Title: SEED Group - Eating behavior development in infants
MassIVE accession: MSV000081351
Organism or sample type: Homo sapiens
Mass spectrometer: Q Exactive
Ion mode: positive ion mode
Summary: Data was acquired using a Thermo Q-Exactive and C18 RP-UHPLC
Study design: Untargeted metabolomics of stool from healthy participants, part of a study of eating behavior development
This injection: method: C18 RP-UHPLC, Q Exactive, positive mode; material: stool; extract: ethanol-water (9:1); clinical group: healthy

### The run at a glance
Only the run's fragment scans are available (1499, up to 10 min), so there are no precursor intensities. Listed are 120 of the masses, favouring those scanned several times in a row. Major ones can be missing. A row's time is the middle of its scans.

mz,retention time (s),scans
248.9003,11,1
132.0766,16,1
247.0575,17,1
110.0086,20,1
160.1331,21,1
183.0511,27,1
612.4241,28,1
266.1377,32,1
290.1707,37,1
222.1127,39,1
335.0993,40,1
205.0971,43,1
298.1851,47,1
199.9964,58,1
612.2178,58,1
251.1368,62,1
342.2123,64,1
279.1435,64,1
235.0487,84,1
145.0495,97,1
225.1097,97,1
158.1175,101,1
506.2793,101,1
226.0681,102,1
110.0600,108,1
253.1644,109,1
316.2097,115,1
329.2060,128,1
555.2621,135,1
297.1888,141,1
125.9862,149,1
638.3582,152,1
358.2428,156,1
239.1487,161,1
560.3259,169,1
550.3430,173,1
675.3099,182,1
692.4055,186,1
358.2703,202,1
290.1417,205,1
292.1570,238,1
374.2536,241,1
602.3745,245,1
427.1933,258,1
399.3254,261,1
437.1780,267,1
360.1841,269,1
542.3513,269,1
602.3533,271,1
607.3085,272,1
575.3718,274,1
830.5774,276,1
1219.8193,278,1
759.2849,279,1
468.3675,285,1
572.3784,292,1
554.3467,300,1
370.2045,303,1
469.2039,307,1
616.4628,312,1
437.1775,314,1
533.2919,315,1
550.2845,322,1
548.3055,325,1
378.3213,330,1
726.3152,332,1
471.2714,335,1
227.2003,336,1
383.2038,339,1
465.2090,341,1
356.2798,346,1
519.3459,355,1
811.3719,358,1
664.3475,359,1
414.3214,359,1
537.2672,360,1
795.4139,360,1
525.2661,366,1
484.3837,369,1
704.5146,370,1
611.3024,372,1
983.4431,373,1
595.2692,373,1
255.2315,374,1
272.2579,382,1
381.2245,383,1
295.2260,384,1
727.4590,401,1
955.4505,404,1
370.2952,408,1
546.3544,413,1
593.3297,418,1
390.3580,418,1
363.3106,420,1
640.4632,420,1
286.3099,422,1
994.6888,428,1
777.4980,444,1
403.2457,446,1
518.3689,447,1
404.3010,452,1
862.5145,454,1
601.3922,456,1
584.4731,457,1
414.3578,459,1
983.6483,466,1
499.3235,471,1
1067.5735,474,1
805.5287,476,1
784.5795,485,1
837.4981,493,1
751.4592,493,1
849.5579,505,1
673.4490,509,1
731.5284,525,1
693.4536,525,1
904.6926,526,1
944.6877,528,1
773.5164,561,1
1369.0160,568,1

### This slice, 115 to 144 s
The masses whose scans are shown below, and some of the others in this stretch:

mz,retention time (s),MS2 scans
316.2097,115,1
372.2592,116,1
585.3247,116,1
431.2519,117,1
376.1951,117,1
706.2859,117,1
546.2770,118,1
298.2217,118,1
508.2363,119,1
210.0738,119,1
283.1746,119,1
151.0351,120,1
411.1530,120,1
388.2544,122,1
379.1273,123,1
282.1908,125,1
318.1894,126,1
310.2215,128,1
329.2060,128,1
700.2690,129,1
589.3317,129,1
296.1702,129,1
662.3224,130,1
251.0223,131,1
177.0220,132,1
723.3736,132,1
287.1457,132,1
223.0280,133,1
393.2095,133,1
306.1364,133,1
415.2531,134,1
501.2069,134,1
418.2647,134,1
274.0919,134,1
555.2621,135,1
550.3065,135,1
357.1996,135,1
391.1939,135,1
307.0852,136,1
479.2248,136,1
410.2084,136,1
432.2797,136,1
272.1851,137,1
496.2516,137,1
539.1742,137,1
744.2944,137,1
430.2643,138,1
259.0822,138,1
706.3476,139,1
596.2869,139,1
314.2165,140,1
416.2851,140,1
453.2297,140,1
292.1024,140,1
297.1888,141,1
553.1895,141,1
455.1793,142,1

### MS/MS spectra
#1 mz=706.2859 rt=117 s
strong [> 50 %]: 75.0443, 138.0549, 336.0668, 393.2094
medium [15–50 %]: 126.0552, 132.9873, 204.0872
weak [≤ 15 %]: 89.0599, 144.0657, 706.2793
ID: Small ions: 144.0657 C6H10NO3+, 138.0549 C7H8NO2+, 126.0552 C6H8NO2+, 89.0599 C4H9O2+, 75.0443 C3H7O2+.

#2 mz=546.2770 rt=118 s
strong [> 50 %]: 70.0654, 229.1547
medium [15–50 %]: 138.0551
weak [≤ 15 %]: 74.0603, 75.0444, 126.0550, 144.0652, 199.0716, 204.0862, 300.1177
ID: Ion formula probably C23H40N5O10+. (p = 0.53).
Assigned peaks:
300.1177 C12H18N3O6+
229.1547 C11H21N2O3+
204.0862 C8H14NO5+
199.0716 C8H11N2O4+
144.0652 C6H10NO3+
138.0551 C7H8NO2+
126.0550 C6H8NO2+
75.0444 C3H7O2+
74.0603 C3H8NO+
70.0654 C4H8N+
Chance of each structure for C23H39N5O10 [M+H]+:
0.06 CCC(C)C(NC(=O)C1CCCN1C(=O)C(N)CC(=O)NC1OC(CO)C(O)C(O)C1NC(C)=O)C(=O)O (in silico)
0.04 CCC(C)C(N)C(=O)NC(C(=O)N1CCCC1C(=O)NC(CO)C(=O)NC(CCC(=O)O)C(=O)O)C(C)O
0.90 something else

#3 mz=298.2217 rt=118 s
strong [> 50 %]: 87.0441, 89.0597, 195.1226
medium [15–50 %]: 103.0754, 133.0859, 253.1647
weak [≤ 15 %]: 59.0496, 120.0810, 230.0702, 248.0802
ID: Ion formula probably C13H32NO6+. (p = 0.61).
Assigned peaks:
253.1647 C11H25O6+
195.1226 C8H19O5+
103.0754 C5H11O2+
89.0597 C4H9O2+
87.0441 C4H7O2+
59.0496 C3H7O+

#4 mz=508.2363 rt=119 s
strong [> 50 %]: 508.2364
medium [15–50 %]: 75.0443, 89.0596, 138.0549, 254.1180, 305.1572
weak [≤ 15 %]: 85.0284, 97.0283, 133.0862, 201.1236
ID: C20H39NNaO12+; most likely C20H39NO12 as [M+Na]+. No structure assigned. This scan alone may not settle the call. (p = 0.77).
Assigned peaks:
508.2364 precursor
305.1572 C12H26NaO7+
254.1180 C16H16NO2+
138.0549 C7H8NO2+
97.0283 C5H5O2+
89.0596 C4H9O2+
85.0284 C4H5O2+
75.0443 C3H7O2+
Chance of each structure for C20H39NO12 [M+Na]+:
0.15 CC(=O)NC1C(OCCOCCOCCOCCOCCOCCO)OC(CO)C(O)C1O (in silico)
0.85 something else

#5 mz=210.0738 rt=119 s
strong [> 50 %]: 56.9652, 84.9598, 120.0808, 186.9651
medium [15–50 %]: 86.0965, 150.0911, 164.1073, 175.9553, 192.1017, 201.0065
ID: Ion formula probably C8H13NNaO4+. This ion alone may not settle the call. Much of the strong signal is not assigned to this ion.

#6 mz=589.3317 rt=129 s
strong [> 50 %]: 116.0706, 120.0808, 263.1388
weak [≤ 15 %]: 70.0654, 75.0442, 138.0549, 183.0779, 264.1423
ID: Small ions: 120.0808 C8H10N+, 116.0706 C5H10NO2+, 70.0654 C4H8N+.

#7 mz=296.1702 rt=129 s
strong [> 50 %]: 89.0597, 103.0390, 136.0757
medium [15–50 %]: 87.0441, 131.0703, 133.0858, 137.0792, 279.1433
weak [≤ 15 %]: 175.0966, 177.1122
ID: Ion formula probably C12H26NO7+. (p = 0.75).
Assigned peaks:
279.1433 C12H23O7+
177.1122 C8H17O4+
175.0966 C8H15O4+
131.0703 C6H11O3+
103.0390 C4H7O3+
89.0597 C4H9O2+
87.0441 C4H7O2+

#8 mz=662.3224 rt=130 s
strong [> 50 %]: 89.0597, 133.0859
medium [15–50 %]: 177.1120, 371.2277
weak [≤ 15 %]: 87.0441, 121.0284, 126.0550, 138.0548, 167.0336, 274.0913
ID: Ion formula probably C25H53NNaO17+. This ion alone may not settle the call. (p = 0.70).
Assigned peaks:
371.2277 C16H35O9+
274.0913 C11H16NO7+
177.1120 C8H17O4+
138.0548 C7H8NO2+
121.0284 C7H5O2+
89.0597 C4H9O2+

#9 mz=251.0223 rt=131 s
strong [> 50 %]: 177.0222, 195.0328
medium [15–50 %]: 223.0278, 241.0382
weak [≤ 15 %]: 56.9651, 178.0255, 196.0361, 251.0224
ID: Reads as calcium adduct ion (CaC10H11O5+). (p = 0.95)

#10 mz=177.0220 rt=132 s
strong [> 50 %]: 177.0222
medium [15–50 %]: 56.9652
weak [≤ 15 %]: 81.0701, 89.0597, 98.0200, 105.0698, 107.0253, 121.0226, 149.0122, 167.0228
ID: Reads as calcium adduct ion (CaC8H9O2+). (p = 0.67)

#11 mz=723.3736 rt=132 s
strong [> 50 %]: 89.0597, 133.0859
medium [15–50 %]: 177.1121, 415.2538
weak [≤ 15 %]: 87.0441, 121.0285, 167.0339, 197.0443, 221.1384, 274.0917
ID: Small ions: 89.0597 C4H9O2+, 87.0441 C4H7O2+.

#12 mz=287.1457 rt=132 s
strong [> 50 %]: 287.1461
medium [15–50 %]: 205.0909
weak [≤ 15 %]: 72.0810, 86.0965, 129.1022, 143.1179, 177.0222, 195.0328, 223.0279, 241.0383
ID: Small ions: 86.0965 C5H12N+, 72.0810 C4H10N+.

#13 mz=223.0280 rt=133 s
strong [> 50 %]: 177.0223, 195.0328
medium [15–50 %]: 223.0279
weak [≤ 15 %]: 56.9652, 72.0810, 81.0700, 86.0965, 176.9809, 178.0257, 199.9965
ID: Reads as calcium adduct ion (CaC9H11O4+). (p = 0.56)

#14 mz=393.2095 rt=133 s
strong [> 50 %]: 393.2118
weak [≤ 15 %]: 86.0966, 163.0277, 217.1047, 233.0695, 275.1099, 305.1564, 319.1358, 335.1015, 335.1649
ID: Small ions: 86.0966 C5H12N+.

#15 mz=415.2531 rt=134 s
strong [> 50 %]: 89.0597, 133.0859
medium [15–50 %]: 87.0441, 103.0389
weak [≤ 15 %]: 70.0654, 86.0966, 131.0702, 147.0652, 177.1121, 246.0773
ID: [M+H]+ of C18H38O10; best candidate, uncertain: Nonaethylene glycol, OCCOCCOCCOCCOCCOCCOCCOCCOCCO. (p = 0.59). Likely class: Organooxygen compounds.
Assigned peaks:
177.1121 C8H17O4+
147.0652 C6H11O4+
131.0702 C6H11O3+
103.0389 C4H7O3+
89.0597 C4H9O2+
87.0441 C4H7O2+
Chance of each structure for C18H38O10 [M+H]+:
0.59 Nonaethylene glycol, OCCOCCOCCOCCOCCOCCOCCOCCOCCO
0.41 something else

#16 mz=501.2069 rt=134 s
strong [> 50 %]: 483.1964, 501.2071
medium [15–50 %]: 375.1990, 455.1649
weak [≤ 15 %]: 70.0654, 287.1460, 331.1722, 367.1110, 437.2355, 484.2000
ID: Precursor loses H2O to 483.1964, C2H6O to 455.1649. Small ions: 70.0654 C4H8N+. Formula candidates: C26H31ClFN4O3+ 0.11.

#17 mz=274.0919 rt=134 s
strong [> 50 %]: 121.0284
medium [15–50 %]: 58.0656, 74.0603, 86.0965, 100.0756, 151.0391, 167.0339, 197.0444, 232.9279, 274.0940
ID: The ion is C11H16NO7+. (p = 1.00).
Assigned peaks:
274.0940 precursor
197.0444 C9H9O5+
167.0339 C8H7O4+
151.0391 C8H7O3+
121.0284 C7H5O2+
100.0756 C5H10NO+
86.0965 C5H12N+
74.0603 C3H8NO+
58.0656 C3H8N+

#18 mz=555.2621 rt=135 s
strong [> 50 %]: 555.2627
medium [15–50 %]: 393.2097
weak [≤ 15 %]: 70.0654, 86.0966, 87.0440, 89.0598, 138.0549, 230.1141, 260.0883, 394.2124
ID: C22H44NaO14+; most likely C22H44O14 as [M+Na]+. No structure assigned. (p = 0.77).
Assigned peaks:
555.2627 precursor
393.2097 C16H34NaO9+
Chance of each structure for C22H44O14 [M+Na]+:
0.18 OCCOCCOCCOCCOCCOCCOCCOCCOC1OC(CO)C(O)C(O)C1O (in silico)
0.82 something else

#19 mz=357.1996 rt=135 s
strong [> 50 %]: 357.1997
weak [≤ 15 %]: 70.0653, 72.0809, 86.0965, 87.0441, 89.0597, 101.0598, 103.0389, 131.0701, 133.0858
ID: Small ions: 131.0701 C6H11O3+, 103.0389 C4H7O3+, 101.0598 C5H9O2+, 89.0597 C4H9O2+, 87.0441 C4H7O2+, 86.0965 C5H12N+, 72.0809 C4H10N+, 70.0653 C4H8N+.

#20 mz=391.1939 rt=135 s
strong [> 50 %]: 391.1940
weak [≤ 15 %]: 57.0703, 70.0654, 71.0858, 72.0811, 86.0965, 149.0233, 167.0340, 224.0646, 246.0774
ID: Small ions: 86.0965 C5H12N+, 72.0811 C4H10N+, 71.0858 C5H11+, 70.0654 C4H8N+, 57.0703 C4H9+.

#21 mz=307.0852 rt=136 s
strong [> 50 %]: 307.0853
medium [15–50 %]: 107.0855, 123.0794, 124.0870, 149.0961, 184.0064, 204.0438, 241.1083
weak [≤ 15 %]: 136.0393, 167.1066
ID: [M+H]+ of C13H14N4O3S; best candidate, uncertain: Cc1cc(C)nc(NS(=O)(=O)c2ccc(NC=O)cc2)n1. (p = 0.65). Likely class: Benzene and substituted derivatives.
Assigned peaks:
307.0853 precursor
241.1083 C13H13N4O+
204.0438 C6H10N3O3S+
184.0064 C7H6NO3S+
149.0961 C10H13O+
136.0393 C7H6NO2+
124.0870 C6H10N3+
123.0794 C6H9N3+•
107.0855 C8H11+
Chance of each structure for C13H14N4O3S [M+H]+:
0.65 Cc1cc(C)nc(NS(=O)(=O)c2ccc(NC=O)cc2)n1
0.35 something else

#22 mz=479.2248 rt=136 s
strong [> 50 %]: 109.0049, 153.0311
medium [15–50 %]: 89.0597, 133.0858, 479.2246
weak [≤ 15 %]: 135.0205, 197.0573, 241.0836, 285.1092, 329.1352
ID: C18H40O12P+; most likely C18H39O12P as [M+H]+. No structure assigned. (p = 0.90). Likely class: Organic phosphonic acids and derivatives.
Assigned peaks:
479.2246 precursor
329.1352 C12H26O8P+
285.1092 C10H22O7P+
241.0836 C8H18O6P+
197.0573 C6H14O5P+
153.0311 C4H10O4P+
135.0205 C4H8O3P+
109.0049 C2H6O3P+
89.0597 C4H9O2+
Chance of each structure for C18H39O12P [M+H]+:
0.16 O=P(O)(O)CCOCCOCCOCCOCCOCCOCCOCCOCCO (in silico)
0.10 tris[2-[2-(2-hydroxyethoxy)ethoxy]ethyl] phosphite, OCCOCCOCCOP(OCCOCCOCCO)OCCOCCOCCO
0.74 something else

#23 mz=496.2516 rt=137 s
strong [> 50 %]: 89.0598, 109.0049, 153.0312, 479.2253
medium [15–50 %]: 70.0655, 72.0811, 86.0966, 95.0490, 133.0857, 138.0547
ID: Appears at about the same time as scan 22, and together they fit one molecule, C18H39O12P, as [M+H]+ there and [M+NH4]+ here. So this ion is probably C18H43NO12P+.
Assigned peaks:
479.2253 C18H40O12P+
153.0312 C4H10O4P+
109.0049 C2H6O3P+
95.0490 C6H7O+
89.0598 C4H9O2+

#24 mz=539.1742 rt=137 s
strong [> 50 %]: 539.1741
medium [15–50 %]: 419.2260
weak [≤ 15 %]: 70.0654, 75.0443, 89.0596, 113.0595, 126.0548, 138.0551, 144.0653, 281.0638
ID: Small ions: 144.0653 C6H10NO3+, 138.0551 C7H8NO2+, 126.0548 C6H8NO2+, 89.0596 C4H9O2+, 75.0443 C3H7O2+, 70.0654 C4H8N+.

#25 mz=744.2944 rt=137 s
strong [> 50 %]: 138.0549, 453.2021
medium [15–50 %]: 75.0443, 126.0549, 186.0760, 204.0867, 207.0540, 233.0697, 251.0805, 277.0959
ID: Small ions: 138.0549 C7H8NO2+, 126.0549 C6H8NO2+, 75.0443 C3H7O2+.

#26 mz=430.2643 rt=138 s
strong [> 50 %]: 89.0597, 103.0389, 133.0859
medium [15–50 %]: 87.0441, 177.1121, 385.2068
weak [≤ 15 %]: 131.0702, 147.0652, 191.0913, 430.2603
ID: [M+NH4]+ of C18H36O10; best candidate, uncertain: CCOC(=O)COCCOCCOCCOCCOCCOCCOCCO. (p = 0.68). Likely class: Carboxylic acids and derivatives.
Assigned peaks:
430.2603 precursor
385.2068 C16H33O10+
191.0913 C8H15O5+
177.1121 C8H17O4+
147.0652 C6H11O4+
131.0702 C6H11O3+
103.0389 C4H7O3+
89.0597 C4H9O2+
87.0441 C4H7O2+
Chance of each structure for C18H36O10 [M+NH4]+:
0.68 CCOC(=O)COCCOCCOCCOCCOCCOCCOCCO
0.05 COC(=O)CCOCCOCCOCCOCCOCCOCCOCCO
0.27 something else

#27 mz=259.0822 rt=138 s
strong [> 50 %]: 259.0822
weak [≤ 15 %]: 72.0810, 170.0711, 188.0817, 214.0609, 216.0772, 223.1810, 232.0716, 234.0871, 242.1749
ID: C12H11N4O3+; most likely C12H10N4O3 as [M+H]+. No structure assigned. (p = 0.82). Likely class: Pteridines and derivatives.
Assigned peaks:
259.0822 precursor
232.0716 C11H10N3O3+
216.0772 C11H10N3O2+
214.0609 C11H8N3O2+
188.0817 C10H10N3O+
170.0711 C10H8N3+
Chance of each structure for C12H10N4O3 [M+H]+:
0.17 11-hydroxylumichrome, Cc1cc2nc3[nH]c(=O)[nH]c(=O)c3nc2cc1CO
0.04 8-methoxy-7-methyl-1H-benzo[g]pteridine-2,4-dione, COc1cc2nc3[nH]c(=O)[nH]c(=O)c3nc2cc1C
0.03 8-(hydroxymethyl)-7-methyl-1H-benzo[g]pteridine-2,4-dione, Cc1cc2nc3c(=O)[nH]c(=O)nc-3[nH]c2cc1CO (in silico)
0.76 something else

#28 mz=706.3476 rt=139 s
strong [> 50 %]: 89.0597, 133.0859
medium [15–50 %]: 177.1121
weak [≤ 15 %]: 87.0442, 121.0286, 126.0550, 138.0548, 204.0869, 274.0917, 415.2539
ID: Small ions: 138.0548 C7H8NO2+, 126.0550 C6H8NO2+, 89.0597 C4H9O2+, 87.0442 C4H7O2+. Formula candidates: C29H56NO18+ 0.42.

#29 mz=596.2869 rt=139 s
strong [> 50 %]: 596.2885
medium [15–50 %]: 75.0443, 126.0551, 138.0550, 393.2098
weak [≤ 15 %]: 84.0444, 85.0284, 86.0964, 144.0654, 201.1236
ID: Ion formula probably C24H47NNaO14+. This ion alone may not settle the call. (p = 0.69).
Assigned peaks:
596.2885 precursor
393.2098 C16H34NaO9+
144.0654 C6H10NO3+
138.0550 C7H8NO2+
126.0551 C6H8NO2+
86.0964 C5H12N+
85.0284 C4H5O2+
84.0444 C4H6NO+
75.0443 C3H7O2+

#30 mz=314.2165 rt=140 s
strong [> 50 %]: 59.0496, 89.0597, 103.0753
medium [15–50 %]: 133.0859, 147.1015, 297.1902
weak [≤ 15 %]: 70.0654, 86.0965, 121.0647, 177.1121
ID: Likely hexaethylene glycol monomethyl ether, COCCOCCOCCOCCOCCOCCO (C13H28O7, [M+NH4]+). (p = 0.78). Likely class: Organooxygen compounds.
Assigned peaks:
297.1902 C13H29O7+
147.1015 C7H15O3+ from *CCOCCOCCOC
103.0753 C5H11O2+ from *CCOCCOC
89.0597 C4H9O2+
59.0496 C3H7O+
Chance of each structure for C13H28O7 [M+NH4]+:
0.78 hexaethylene glycol monomethyl ether, COCCOCCOCCOCCOCCOCCO
0.22 something else

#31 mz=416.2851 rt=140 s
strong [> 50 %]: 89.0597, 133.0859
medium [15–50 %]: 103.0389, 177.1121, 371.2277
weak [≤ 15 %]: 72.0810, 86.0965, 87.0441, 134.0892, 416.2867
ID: C18H42NO9+; most likely C18H38O9 as [M+NH4]+. No structure assigned. (p = 0.84). Likely class: Organooxygen compounds.
Assigned peaks:
416.2867 precursor
371.2277 C16H35O9+
177.1121 C8H17O4+
103.0389 C4H7O3+
89.0597 C4H9O2+
87.0441 C4H7O2+
Chance of each structure for C18H38O9 [M+NH4]+:
0.41 3,6,9,12,15,18,21,24-octaoxahexacosan-1-ol, CCOCCOCCOCCOCCOCCOCCOCCOCCO
0.59 something else

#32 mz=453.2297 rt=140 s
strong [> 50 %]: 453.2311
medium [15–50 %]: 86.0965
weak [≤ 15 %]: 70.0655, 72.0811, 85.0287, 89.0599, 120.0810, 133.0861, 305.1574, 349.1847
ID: Small ions: 120.0810 C8H10N+, 89.0599 C4H9O2+, 86.0965 C5H12N+, 85.0287 C4H5O2+, 72.0811 C4H10N+, 70.0655 C4H8N+.

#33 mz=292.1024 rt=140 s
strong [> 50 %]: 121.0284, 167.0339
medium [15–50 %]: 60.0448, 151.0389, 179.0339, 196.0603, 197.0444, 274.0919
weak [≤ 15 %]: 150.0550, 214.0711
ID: The ion is C11H18NO8+. (p = 1.00). Likely class: Organooxygen compounds.
Assigned peaks:
274.0919 C11H16NO7+
214.0711 C9H12NO5+
197.0444 C9H9O5+
196.0603 C9H10NO4+
179.0339 C9H7O4+
167.0339 C8H7O4+
151.0389 C8H7O3+
150.0550 C8H8NO2+
121.0284 C7H5O2+
60.0448 C2H6NO+

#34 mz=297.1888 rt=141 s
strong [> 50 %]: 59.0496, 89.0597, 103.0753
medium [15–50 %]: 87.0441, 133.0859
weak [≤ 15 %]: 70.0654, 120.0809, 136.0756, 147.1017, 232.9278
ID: Small ions: 103.0753 C5H11O2+, 89.0597 C4H9O2+, 87.0441 C4H7O2+, 70.0654 C4H8N+, 59.0496 C3H7O+.

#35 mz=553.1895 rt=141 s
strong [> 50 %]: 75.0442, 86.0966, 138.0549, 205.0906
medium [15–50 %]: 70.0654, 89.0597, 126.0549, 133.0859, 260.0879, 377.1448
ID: Small ions: 138.0549 C7H8NO2+, 126.0549 C6H8NO2+, 89.0597 C4H9O2+, 86.0966 C5H12N+, 75.0442 C3H7O2+, 70.0654 C4H8N+.

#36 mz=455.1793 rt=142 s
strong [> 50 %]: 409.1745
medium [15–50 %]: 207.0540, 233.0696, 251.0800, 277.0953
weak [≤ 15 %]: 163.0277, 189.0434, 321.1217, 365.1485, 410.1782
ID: Likely metal adduct ion. (p = 0.56)

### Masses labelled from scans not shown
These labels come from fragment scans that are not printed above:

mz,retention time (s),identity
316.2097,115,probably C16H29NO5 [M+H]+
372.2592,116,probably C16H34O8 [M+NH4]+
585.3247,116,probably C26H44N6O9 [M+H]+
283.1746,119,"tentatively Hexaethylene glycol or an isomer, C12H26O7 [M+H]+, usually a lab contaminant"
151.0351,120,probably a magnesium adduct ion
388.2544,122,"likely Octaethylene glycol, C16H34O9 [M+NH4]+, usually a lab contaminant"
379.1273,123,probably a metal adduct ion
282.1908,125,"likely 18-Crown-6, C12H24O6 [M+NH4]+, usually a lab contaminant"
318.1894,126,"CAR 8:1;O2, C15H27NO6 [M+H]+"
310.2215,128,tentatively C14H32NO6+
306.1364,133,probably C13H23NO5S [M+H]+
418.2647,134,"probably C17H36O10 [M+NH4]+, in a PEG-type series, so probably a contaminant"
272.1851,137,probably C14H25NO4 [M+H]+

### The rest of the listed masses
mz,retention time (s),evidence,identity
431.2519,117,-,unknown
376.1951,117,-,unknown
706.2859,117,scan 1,unknown
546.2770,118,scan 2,tentatively C23H40N5O10+
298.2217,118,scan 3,tentatively C13H32NO6+
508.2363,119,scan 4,probably C20H39NO12 [M+Na]+
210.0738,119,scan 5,tentatively C8H13NNaO4+ (the spectrum may be mixed)
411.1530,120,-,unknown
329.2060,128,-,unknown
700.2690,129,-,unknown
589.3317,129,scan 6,unknown
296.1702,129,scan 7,tentatively C12H26NO7+
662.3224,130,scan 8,tentatively C25H53NNaO17+
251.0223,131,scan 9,probably a calcium adduct ion
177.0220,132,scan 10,probably a calcium adduct ion
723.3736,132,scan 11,unknown
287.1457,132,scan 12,unknown
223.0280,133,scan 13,probably a calcium adduct ion
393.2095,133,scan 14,unknown
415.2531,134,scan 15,"tentatively Nonaethylene glycol, C18H38O10 [M+H]+, usually a lab contaminant"
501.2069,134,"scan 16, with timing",probably [M+Na]+ of the molecule that gives 479.2248 (C18H39O12P)
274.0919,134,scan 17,C11H16NO7+
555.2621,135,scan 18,"probably C22H44O14 [M+Na]+, in a PEG-type series, so probably a contaminant"
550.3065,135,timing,"probably [M+NH4]+ of the molecule that gives 555.2621 (C22H44O14), in a PEG-type series, so probably a contaminant"
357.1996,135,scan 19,unknown
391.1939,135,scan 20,unknown
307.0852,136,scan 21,"tentatively Cc1cc(C)nc(NS(=O)(=O)c2ccc(NC=O)cc2)n1, C13H14N4O3S [M+H]+"
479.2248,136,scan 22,probably C18H39O12P [M+H]+
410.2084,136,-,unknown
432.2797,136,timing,"probably [M+NH4]+ of the molecule that gives 415.2531 (tentatively Nonaethylene glycol), usually a lab contaminant"
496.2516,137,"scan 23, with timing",probably [M+NH4]+ of the molecule that gives 479.2248 (C18H39O12P)
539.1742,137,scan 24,unknown
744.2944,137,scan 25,unknown
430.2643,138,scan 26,"tentatively CCOC(=O)COCCOCCOCCOCCOCCOCCOCCO, C18H36O10 [M+NH4]+, usually a lab contaminant"
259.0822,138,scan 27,probably C12H10N4O3 [M+H]+
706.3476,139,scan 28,unknown
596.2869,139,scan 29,tentatively C24H47NNaO14+
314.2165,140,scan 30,"likely hexaethylene glycol monomethyl ether, C13H28O7 [M+NH4]+, usually a lab contaminant"
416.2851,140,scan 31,probably C18H38O9 [M+NH4]+
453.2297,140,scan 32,unknown
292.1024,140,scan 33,C11H18NO8+
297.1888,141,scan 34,unknown
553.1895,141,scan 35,unknown
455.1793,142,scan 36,probably a metal adduct ion

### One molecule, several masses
- At 134 s, 2 masses probably come from one molecule, tentatively Nonaethylene glycol (C18H38O10), usually a lab contaminant: 415.2531 [M+H]+ and 432.2797 [M+NH4]+.
- At 135 s, 2 masses probably come from one molecule, C22H44O14, in a PEG-type series, so probably a contaminant: 555.2621 [M+Na]+ and 550.3065 [M+NH4]+.
- At 136 s, 3 masses probably come from one molecule, C18H39O12P: 479.2248 [M+H]+, 501.2069 [M+Na]+ and 496.2516 [M+NH4]+.